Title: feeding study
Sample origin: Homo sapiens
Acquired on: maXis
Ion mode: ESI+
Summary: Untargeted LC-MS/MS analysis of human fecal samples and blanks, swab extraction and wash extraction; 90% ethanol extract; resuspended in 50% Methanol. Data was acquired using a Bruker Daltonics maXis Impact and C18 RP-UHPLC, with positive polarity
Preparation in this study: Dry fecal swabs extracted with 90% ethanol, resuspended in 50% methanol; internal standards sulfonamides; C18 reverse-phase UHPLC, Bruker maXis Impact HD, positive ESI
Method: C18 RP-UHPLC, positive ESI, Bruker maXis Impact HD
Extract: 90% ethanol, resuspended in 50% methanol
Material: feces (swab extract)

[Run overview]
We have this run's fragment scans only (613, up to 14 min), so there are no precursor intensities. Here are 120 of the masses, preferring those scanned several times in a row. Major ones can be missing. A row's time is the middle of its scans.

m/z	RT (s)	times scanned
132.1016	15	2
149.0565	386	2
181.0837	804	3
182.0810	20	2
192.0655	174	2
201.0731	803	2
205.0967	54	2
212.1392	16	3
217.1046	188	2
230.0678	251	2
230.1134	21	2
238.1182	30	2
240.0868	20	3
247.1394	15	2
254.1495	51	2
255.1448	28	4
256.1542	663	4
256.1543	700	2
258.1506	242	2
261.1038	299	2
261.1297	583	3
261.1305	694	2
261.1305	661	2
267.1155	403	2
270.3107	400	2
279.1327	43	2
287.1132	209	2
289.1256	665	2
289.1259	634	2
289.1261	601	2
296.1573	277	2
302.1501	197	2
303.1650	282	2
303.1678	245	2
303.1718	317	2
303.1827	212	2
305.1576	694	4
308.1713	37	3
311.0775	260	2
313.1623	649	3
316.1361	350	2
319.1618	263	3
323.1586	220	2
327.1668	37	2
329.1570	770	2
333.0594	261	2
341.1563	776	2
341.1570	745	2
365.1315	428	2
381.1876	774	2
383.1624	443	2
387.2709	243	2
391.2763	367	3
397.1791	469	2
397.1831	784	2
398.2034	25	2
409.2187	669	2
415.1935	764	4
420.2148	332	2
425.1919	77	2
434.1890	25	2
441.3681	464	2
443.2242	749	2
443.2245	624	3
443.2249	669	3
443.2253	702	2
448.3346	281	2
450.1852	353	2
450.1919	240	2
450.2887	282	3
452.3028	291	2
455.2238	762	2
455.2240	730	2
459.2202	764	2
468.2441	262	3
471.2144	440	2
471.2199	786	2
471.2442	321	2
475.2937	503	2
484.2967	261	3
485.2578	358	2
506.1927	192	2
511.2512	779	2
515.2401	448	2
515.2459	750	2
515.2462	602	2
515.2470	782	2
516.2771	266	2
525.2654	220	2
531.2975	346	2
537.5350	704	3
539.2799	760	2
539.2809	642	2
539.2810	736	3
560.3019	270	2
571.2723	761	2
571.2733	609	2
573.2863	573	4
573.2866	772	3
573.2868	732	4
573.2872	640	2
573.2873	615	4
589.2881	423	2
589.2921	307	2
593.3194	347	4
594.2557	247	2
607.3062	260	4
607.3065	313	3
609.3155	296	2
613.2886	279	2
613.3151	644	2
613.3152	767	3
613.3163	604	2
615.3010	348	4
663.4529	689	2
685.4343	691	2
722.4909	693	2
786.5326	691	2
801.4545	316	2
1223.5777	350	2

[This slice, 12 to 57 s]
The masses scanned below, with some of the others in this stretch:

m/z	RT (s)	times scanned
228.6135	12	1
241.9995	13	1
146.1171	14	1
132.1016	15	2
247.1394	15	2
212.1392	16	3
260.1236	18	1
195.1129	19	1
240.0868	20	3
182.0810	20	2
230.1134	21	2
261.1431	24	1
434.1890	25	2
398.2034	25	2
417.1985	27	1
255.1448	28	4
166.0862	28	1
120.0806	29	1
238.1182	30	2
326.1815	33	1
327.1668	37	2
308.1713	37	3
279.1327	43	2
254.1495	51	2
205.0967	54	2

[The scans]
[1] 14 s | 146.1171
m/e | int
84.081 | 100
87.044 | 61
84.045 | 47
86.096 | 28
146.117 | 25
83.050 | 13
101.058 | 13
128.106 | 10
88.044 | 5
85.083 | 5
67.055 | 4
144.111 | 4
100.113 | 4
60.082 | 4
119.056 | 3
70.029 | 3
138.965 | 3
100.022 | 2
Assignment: Composition C7H16NO2+; not identified further. Confidence 0.99.
Peaks: 128.106 = C7H14NO+ | 101.058 = C5H9O2+ | 87.044 = C4H7O2+ | 86.096 = C5H12N+ | 84.081 = C5H10N+ | 84.045 = C4H6NO+ | 83.050 = C5H7O+ | 67.055 = C5H7+

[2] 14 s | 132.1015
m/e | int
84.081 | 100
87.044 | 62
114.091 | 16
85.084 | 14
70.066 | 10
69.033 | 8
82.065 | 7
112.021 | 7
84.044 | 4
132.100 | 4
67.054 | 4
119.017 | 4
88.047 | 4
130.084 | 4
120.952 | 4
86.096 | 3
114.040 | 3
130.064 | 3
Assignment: Ion C6H14NO2+, likely [M+H]+ of C6H13NO2; structure open. Confidence 0.97.
Possible structures for C6H13NO2 [M+H]+ (probability): 4-(dimethylamino)butanoic acid, CN(C)CCCC(=O)O: 0.38 | something else: 0.62
Peaks: 114.091 = C6H12NO+ | 87.044 = C4H7O2+ | 84.081 = C5H10N+ | 82.065 = C5H8N+ | 70.066 = C4H8N+ | 69.033 = C4H5O+

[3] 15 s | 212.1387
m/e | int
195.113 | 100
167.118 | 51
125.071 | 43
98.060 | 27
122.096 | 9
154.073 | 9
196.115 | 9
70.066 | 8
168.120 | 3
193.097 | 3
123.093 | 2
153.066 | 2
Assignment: Composition C10H18N3O2+; not identified further. Confidence 0.99.
Possible structures (probability): NCCCC1NC(=O)C2CCCN2C1=O as [M+H]+: 0.21 | 3,6-bis(prop-2-enyl)piperazine-2,5-dione, C=CCC1NC(=O)C(CC=C)NC1=O as [M+NH4]+: 0.06 | C=CCC1NC(=O)C2CCCN2C1=O as [M+NH4]+: 0.05 | O=C1C2CCCN2C(=O)C2CCCN12 as [M+NH4]+: 0.03 | something else: 0.65
Peaks: 167.118 = C9H15N2O+ | 125.071 = C6H9N2O+ | 122.096 = C8H12N+ | 98.060 = C5H8NO+ | 70.066 = C4H8N+

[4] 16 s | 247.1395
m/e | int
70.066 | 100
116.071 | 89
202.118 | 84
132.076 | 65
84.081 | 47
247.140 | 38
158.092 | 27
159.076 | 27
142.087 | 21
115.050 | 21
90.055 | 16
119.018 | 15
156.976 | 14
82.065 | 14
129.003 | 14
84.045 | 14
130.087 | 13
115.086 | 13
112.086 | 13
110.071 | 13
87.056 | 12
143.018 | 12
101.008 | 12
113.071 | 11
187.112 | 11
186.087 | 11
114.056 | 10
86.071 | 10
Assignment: Tentative composition C9H19N4O4+. This ion alone may not settle the call. Confidence 0.85.
Peaks: 247.140 = C9H19N4O4+ (precursor) | 202.118 = C8H16N3O3+ | 186.087 = C7H12N3O3+ | 159.076 = C6H11N2O3+ | 158.092 = C6H12N3O2+ | 142.087 = C7H12NO2+ | 132.076 = C4H10N3O2+ | 130.087 = C6H12NO2+ | 116.071 = C5H10NO2+ | 115.086 = C5H11N2O+ | 115.050 = C4H7N2O2+ | 114.056 = C5H8NO2+ | 113.071 = C5H9N2O+ | 112.086 = C5H10N3+ | 110.071 = C5H8N3+ | 90.055 = C3H8NO2+ | 87.056 = C3H7N2O+ | 86.071 = C3H8N3+ | 84.081 = C5H10N+ | 84.045 = C4H6NO+ | 82.065 = C5H8N+ | 70.066 = C4H8N+

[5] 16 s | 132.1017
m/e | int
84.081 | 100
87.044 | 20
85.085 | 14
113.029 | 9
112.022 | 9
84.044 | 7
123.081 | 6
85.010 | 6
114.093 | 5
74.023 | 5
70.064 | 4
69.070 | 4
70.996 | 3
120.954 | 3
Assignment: Ion C6H14NO2+, likely [M+H]+ of C6H13NO2; structure open. Confidence 0.96.
Possible structures for C6H13NO2 [M+H]+ (probability): 4-(2-Hydroxyethyl)morpholine, OCCN1CCOCC1: 0.38 | something else: 0.62
Peaks: 114.093 = C6H12NO+ | 87.044 = C4H7O2+ | 84.081 = C5H10N+ | 84.044 = C4H6NO+ | 74.023 = C2H4NO2+ | 70.064 = C4H8N+

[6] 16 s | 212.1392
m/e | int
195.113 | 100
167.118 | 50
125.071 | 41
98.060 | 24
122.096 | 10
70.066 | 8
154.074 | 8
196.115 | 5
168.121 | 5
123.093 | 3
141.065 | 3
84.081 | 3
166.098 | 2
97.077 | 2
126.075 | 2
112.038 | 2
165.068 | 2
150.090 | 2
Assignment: Composition C10H18N3O2+; not identified further. Confidence 0.99.
Possible structures (probability): NCCCC1NC(=O)C2CCCN2C1=O as [M+H]+: 0.21 | 3,6-bis(prop-2-enyl)piperazine-2,5-dione, C=CCC1NC(=O)C(CC=C)NC1=O as [M+NH4]+: 0.06 | C=CCC1NC(=O)C2CCCN2C1=O as [M+NH4]+: 0.05 | O=C1C2CCCN2C(=O)C2CCCN12 as [M+NH4]+: 0.03 | something else: 0.65
Peaks: 167.118 = C9H15N2O+ | 125.071 = C6H9N2O+ | 122.096 = C8H12N+ | 98.060 = C5H8NO+ | 70.066 = C4H8N+

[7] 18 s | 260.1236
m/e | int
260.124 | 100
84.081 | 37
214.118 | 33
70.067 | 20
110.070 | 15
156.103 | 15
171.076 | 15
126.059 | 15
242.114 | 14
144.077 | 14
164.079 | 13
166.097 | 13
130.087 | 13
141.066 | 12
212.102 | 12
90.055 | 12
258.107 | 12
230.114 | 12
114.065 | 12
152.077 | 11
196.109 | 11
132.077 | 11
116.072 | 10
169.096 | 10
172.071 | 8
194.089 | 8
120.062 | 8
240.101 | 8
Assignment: Tentative composition C10H18N3O5+. A better scan would help confirm this. Confidence 0.89.
Peaks: 260.124 = C10H18N3O5+ (precursor) | 242.114 = C10H16N3O4+ | 230.114 = C9H16N3O4+ | 214.118 = C9H16N3O3+ | 212.102 = C9H14N3O3+ | 196.109 = C9H14N3O2+ | 172.071 = C6H10N3O3+ | 171.076 = C7H11N2O3+ | 169.096 = C8H13N2O2+ | 166.097 = C8H12N3O+ | 156.103 = C8H14NO2+ | 144.077 = C5H10N3O2+ | 141.066 = C6H9N2O2+ | 132.077 = C4H10N3O2+ | 130.087 = C6H12NO2+ | 116.072 = C5H10NO2+ | 114.065 = C4H8N3O+ | 110.070 = C5H8N3+ | 90.055 = C3H8NO2+ | 84.081 = C5H10N+ | 70.067 = C4H8N+

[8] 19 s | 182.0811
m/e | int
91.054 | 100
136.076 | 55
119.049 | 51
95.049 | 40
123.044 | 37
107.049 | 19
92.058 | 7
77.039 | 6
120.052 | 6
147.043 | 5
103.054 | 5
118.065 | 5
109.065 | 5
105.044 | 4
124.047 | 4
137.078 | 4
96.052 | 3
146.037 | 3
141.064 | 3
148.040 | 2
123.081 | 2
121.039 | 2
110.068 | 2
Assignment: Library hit: Tyrosine; C9H11NO3; [M+H]+; NC(Cc1ccc(O)cc1)C(=O)O.
Peaks: 147.043 = C9H7O2+ | 136.076 = C8H10NO+ tyrosine immonium | 119.049 = C8H7O+ | 118.065 = C8H8N+ | 109.065 = C7H9O+ | 107.049 = C7H7O+ hydroxybenzyl | 103.054 = C8H7+ | 95.049 = C6H7O+ | 91.054 = C7H7+ benzyl/tropylium | 77.039 = C6H5+ phenyl

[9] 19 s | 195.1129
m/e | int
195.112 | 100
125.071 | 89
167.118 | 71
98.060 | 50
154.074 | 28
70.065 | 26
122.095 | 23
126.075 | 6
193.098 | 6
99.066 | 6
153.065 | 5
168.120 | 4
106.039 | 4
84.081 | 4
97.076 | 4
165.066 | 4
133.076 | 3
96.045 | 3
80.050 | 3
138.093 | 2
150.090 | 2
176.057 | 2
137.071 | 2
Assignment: Composition C10H15N2O2+; not identified further. Confidence 1.00.
Peaks: 167.118 = C9H15N2O+ | 165.066 = C8H9N2O2+ | 153.065 = C7H9N2O2+ | 125.071 = C6H9N2O+ | 122.095 = C8H12N+ | 98.060 = C5H8NO+ | 97.076 = C5H9N2+ | 84.081 = C5H10N+ | 70.065 = C4H8N+

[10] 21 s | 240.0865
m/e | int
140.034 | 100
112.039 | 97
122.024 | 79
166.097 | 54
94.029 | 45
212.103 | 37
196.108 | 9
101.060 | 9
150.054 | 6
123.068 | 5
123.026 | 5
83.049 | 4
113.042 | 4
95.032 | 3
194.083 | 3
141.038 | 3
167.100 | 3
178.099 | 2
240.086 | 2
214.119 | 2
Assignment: Ion C11H14NO5+, likely [M+H]+ of C11H13NO5; structure open. Confidence 0.97.
Peaks: 240.086 = C11H14NO5+ (precursor) | 150.054 = C8H8NO2+ | 140.034 = C6H6NO3+ | 122.024 = C6H4NO2+ | 112.039 = C5H6NO2+ | 101.060 = C5H9O2+ | 94.029 = C5H4NO+ | 83.049 = C5H7O+

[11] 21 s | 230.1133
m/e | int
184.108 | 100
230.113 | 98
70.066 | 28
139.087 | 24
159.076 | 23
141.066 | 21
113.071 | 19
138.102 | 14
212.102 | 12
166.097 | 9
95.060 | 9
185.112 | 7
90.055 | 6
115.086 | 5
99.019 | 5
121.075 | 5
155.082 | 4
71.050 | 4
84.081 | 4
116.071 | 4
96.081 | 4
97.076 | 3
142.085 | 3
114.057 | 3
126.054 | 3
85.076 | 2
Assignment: Ion C9H16N3O4+, likely [M+H]+ of C9H15N3O4; structure open. Confidence 0.93. Likely class: Carboxylic acids and derivatives.
Peaks: 230.113 = C9H16N3O4+ (precursor) | 212.102 = C9H14N3O3+ | 184.108 = C8H14N3O2+ | 166.097 = C8H12N3O+ | 159.076 = C6H11N2O3+ | 155.082 = C7H11N2O2+ | 141.066 = C6H9N2O2+ | 139.087 = C7H11N2O+ | 138.102 = C7H12N3+ | 121.075 = C7H9N2+ | 115.086 = C5H11N2O+ | 113.071 = C5H9N2O+ | 99.019 = C3H3N2O2+ | 95.060 = C5H7N2+ | 90.055 = C3H8NO2+ | 70.066 = C4H8N+

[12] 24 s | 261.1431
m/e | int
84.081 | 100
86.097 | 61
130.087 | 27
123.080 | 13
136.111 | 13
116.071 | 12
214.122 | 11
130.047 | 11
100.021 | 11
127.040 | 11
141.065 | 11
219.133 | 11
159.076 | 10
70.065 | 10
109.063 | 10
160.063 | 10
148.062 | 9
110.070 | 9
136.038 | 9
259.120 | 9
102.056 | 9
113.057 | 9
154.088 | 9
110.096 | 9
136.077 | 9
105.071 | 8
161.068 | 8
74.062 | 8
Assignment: Ion C11H21N2O5+, likely [M+H]+ of C11H20N2O5; structure open. A better scan would help confirm this. Confidence 0.88.
Possible structures for C11H20N2O5 [M+H]+ (probability): Leu-Glu, CC(C)CC(N)C(=O)NC(CCC(=O)O)C(=O)O: 0.07 | Isoleucylglutamate, CCC(C)C(N)C(=O)NC(CCC(=O)O)C(=O)O: 0.05 | gamma-Glu-Ile, CCC(C)C(NC(=O)CCC(N)C(=O)O)C(=O)O: 0.03 | something else: 0.85
Peaks: 219.133 = C9H19N2O4+ | 159.076 = C6H11N2O3+ | 148.062 = C5H10NO4+ | 141.065 = C6H9N2O2+ | 136.111 = C9H14N+ | 136.077 = C8H10NO+ | 136.038 = C7H6NO2+ | 130.087 = C6H12NO2+ | 127.040 = C6H7O3+ | 116.071 = C5H10NO2+ | 110.096 = C7H12N+ | 105.071 = C8H9+ | 102.056 = C4H8NO2+ | 86.097 = C5H12N+ | 84.081 = C5H10N+ | 70.065 = C4H8N+

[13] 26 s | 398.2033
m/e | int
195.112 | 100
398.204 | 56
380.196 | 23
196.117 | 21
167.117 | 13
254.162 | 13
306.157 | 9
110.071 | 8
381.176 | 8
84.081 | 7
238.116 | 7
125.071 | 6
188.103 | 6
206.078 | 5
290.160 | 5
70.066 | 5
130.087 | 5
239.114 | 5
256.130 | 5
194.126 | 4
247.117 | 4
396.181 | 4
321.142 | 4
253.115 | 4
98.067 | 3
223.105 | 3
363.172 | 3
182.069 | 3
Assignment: By mass alone: 84.081 C5H10N+, 70.066 C4H8N+. Formula: undetermined. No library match.

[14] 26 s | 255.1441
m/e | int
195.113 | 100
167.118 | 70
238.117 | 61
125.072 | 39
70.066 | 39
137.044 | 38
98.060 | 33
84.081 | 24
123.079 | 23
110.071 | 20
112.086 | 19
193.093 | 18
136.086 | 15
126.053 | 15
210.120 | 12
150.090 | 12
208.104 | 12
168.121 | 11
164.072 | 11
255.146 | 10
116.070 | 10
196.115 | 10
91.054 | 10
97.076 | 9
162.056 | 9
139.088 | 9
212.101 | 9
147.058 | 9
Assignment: Composition C11H19N4O3+; not identified further. A better scan would help confirm this. Confidence 0.97.
Possible structures for C11H18N4O3 [M+H]+ (probability): NC(O)=NCCCC1NC(=O)C2CCCN2C1=O (in silico): 0.11 | something else: 0.89
Peaks: 255.146 = C11H19N4O3+ (precursor) | 238.117 = C11H16N3O3+ | 212.101 = C9H14N3O3+ | 167.118 = C9H15N2O+ | 162.056 = C9H8NO2+ | 139.088 = C7H11N2O+ | 137.044 = C5H5N4O+ | 136.086 = C7H10N3+ | 125.072 = C6H9N2O+ | 116.070 = C5H10NO2+ | 112.086 = C5H10N3+ | 110.071 = C5H8N3+ | 98.060 = C5H8NO+ | 97.076 = C5H9N2+ | 91.054 = C7H7+ | 84.081 = C5H10N+ | 70.066 = C4H8N+

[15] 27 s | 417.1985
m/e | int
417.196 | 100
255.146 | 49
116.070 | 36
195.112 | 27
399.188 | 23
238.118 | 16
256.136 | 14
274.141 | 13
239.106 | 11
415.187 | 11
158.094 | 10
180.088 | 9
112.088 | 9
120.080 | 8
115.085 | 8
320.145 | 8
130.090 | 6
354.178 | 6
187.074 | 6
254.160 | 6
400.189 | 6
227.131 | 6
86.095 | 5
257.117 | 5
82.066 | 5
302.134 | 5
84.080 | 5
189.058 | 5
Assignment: Precursor loses H2O to 399.188, C6H10O5 to 255.146. By mass alone: 116.070 C5H10NO2+, 86.095 C5H12N+, 84.080 C5H10N+, 82.066 C5H8N+. Formula candidates: C17H29N4O8+ 0.32; C20H30N2NaO6+ 0.14. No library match.

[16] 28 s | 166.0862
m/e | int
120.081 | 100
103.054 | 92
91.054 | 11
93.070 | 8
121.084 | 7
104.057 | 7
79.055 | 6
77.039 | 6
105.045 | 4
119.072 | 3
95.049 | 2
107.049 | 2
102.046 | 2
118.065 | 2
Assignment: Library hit: Phenylalanine; C9H11NO2; [M+H]+; NC(Cc1ccccc1)C(=O)O.
Peaks: 120.081 = C8H10N+ phenylalanine immonium | 103.054 = C8H7+ | 93.070 = C7H9+ | 91.054 = C7H7+ benzyl/tropylium | 79.055 = C6H7+

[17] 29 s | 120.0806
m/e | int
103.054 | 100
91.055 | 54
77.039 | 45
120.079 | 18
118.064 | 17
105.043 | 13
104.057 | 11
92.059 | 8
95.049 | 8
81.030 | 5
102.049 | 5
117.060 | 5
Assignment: Composition C8H10N+; not identified further. Possibly formed in the source. Confidence 1.00.
Peaks: 120.079 = C8H10N+ (precursor) | 103.054 = C8H7+ | 91.055 = C7H7+ | 77.039 = C6H5+

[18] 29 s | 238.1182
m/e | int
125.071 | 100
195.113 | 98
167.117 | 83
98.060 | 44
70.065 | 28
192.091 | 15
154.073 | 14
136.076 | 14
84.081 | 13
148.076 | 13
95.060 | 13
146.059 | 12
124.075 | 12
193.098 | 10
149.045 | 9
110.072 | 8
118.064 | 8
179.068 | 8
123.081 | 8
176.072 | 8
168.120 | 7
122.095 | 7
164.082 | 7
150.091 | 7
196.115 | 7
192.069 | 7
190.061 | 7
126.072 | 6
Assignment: Tentative composition C11H16N3O3+. Confidence 0.68.
Peaks: 193.098 = C10H13N2O2+ | 190.061 = C9H8N3O2+ | 176.072 = C10H10NO2+ | 167.117 = C9H15N2O+ | 164.082 = C8H10N3O+ | 150.091 = C9H12NO+ | 148.076 = C9H10NO+ | 146.059 = C9H8NO+ | 136.076 = C8H10NO+ | 125.071 = C6H9N2O+ | 124.075 = C7H10NO+ | 122.095 = C8H12N+ | 118.064 = C8H8N+ | 110.072 = C5H8N3+ | 98.060 = C5H8NO+ | 95.060 = C5H7N2+ | 84.081 = C5H10N+ | 70.065 = C4H8N+

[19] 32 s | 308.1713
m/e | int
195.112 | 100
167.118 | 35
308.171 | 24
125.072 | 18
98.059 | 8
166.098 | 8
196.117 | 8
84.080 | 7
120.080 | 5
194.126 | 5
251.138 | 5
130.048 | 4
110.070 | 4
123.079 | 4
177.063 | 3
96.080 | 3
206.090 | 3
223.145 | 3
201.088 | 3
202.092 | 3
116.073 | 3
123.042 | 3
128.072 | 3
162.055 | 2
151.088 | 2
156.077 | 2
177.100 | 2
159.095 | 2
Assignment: Ion C14H22N5O3+, likely [M+H]+ of C14H21N5O3; structure open. Confidence 0.78.
Peaks: 308.171 = C14H22N5O3+ (precursor) | 251.138 = C13H19N2O3+ | 194.126 = C5H16N5O3+ | 167.118 = C9H15N2O+ | 166.098 = C8H12N3O+ | 125.072 = C6H9N2O+ | 120.080 = C8H10N+ | 98.059 = C5H8NO+ | 84.080 = C5H10N+

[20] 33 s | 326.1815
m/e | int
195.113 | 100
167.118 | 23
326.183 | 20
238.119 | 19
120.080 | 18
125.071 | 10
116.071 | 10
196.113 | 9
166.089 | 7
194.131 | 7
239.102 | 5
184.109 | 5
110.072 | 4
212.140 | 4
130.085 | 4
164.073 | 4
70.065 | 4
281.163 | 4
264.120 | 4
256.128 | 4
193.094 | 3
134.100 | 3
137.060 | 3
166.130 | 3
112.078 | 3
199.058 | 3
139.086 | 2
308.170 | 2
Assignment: Ion C14H24N5O4+, likely [M+H]+ of C14H23N5O4; structure open. Confidence 0.73.
Possible structures for C14H23N5O4 [M+H]+ (probability): NC(=O)CC(NC(=O)C1CCCN1C(=O)C1CCCN1)C(N)=O: 0.10 | NCCCC1NC(=O)C2CCCN2C(=O)CNC(=O)CNC1=O (in silico): 0.04 | something else: 0.86
Peaks: 326.183 = C14H24N5O4+ (precursor) | 239.102 = C11H15N2O4+ | 238.119 = C11H16N3O3+ | 212.140 = C10H18N3O2+ | 167.118 = C9H15N2O+ | 130.085 = C6H12NO2+ | 125.071 = C6H9N2O+ | 120.080 = C8H10N+ | 116.071 = C5H10NO2+ | 110.072 = C5H8N3+ | 70.065 = C4H8N+

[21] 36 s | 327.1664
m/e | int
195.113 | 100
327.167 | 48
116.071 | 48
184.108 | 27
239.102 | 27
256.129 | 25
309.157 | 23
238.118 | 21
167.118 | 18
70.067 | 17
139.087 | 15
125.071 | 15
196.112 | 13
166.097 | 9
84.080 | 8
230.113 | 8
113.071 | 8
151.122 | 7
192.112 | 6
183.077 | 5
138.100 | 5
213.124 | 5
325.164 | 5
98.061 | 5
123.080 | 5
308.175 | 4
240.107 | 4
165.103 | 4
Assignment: Ion C14H23N4O5+, likely [M+H]+ of C14H22N4O5; structure open. Confidence 0.91.
Possible structures for C14H22N4O5 [M+H]+ (probability): Pro-Asn-Pro, NC(=O)CC(NC(=O)C1CCCN1)C(=O)N1CCCC1C(=O)O: 0.05 | Asn-Pro-Pro, NC(=O)CC(N)C(=O)N1CCCC1C(=O)N1CCCC1C(=O)O: 0.05 | something else: 0.90
Peaks: 309.157 = C14H21N4O4+ | 256.129 = C11H18N3O4+ | 239.102 = C11H15N2O4+ | 238.118 = C11H16N3O3+ | 230.113 = C9H16N3O4+ | 213.124 = C10H17N2O3+ | 192.112 = C10H14N3O+ | 184.108 = C8H14N3O2+ | 183.077 = C8H11N2O3+ | 167.118 = C9H15N2O+ | 166.097 = C8H12N3O+ | 165.103 = C9H13N2O+ | 151.122 = C9H15N2+ | 139.087 = C7H11N2O+ | 125.071 = C6H9N2O+ | 116.071 = C5H10NO2+ | 113.071 = C5H9N2O+ | 98.061 = C5H8NO+ | 84.080 = C5H10N+ | 70.067 = C4H8N+

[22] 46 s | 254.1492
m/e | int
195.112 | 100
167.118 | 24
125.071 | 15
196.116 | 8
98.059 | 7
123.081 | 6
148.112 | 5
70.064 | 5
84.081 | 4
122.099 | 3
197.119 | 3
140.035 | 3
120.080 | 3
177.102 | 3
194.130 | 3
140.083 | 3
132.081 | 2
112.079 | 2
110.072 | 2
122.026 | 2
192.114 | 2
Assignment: Ion C12H20N3O3+, likely [M+H]+ of C12H19N3O3; structure open. Confidence 0.92. Likely class: Carboxylic acids and derivatives.
Possible structures for C12H19N3O3 [M+H]+ (probability): CC(=O)NCCCC1NC(=O)C2CCCN2C1=O (in silico): 0.22 | something else: 0.78
Peaks: 167.118 = C9H15N2O+ | 148.112 = C10H14N+ | 125.071 = C6H9N2O+ | 98.059 = C5H8NO+ | 84.081 = C5H10N+ | 70.064 = C4H8N+

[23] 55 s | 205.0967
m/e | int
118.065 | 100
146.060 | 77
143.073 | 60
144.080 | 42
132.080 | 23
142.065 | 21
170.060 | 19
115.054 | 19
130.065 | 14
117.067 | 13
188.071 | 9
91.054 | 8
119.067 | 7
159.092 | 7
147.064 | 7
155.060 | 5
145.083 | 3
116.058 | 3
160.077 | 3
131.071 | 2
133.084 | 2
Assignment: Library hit: Tryptophan; C11H12N2O2; [M+H]+; NC(Cc1c[nH]c2ccccc12)C(=O)O.
Peaks: 188.071 = C11H10NO2+ | 170.060 = C11H8NO+ | 159.092 = C10H11N2+ tryptophan immonium | 146.060 = C9H8NO+ | 144.080 = C10H10N+ | 142.065 = C10H8N+ | 132.080 = C9H10N+ | 130.065 = C9H8N+ indolylmethyl (quinolinium) | 118.065 = C8H8N+ | 117.067 = C4H9N2O2+ | 115.054 = C9H7+ | 91.054 = C7H7+

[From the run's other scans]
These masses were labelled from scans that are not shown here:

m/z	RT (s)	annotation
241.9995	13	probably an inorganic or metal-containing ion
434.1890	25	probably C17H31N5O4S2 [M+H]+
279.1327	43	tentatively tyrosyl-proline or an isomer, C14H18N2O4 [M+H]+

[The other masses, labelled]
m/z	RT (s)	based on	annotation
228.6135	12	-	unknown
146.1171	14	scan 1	C7H16NO2+
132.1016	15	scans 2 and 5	probably C6H13NO2 [M+H]+
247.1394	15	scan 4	tentatively C9H19N4O4+
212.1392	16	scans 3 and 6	C10H18N3O2+
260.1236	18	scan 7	tentatively C10H18N3O5+
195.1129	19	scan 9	C10H15N2O2+
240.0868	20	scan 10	probably C11H13NO5 [M+H]+
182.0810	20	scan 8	putatively Tyrosine, C9H11NO3 [M+H]+
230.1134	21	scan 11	probably C9H15N3O4 [M+H]+
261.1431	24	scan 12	probably C11H20N2O5 [M+H]+
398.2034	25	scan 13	unknown
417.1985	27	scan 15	unknown
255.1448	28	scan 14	probably C11H19N4O3+
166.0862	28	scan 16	putatively Phenylalanine, C9H11NO2 [M+H]+
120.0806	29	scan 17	C8H10N+
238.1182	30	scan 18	tentatively C11H16N3O3+
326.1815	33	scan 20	probably C14H23N5O4 [M+H]+
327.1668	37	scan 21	probably C14H22N4O5 [M+H]+
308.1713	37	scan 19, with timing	probably [M+H-H2O]+ of the molecule that gives 326.1815 (C14H23N5O4)
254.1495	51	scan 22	probably C12H19N3O3 [M+H]+
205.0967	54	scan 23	putatively Tryptophan, C11H12N2O2 [M+H]+

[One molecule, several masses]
- At 33 s, 2 masses probably come from one molecule, C14H23N5O4: 326.1815 [M+H]+ and 308.1713 [M+H-H2O]+.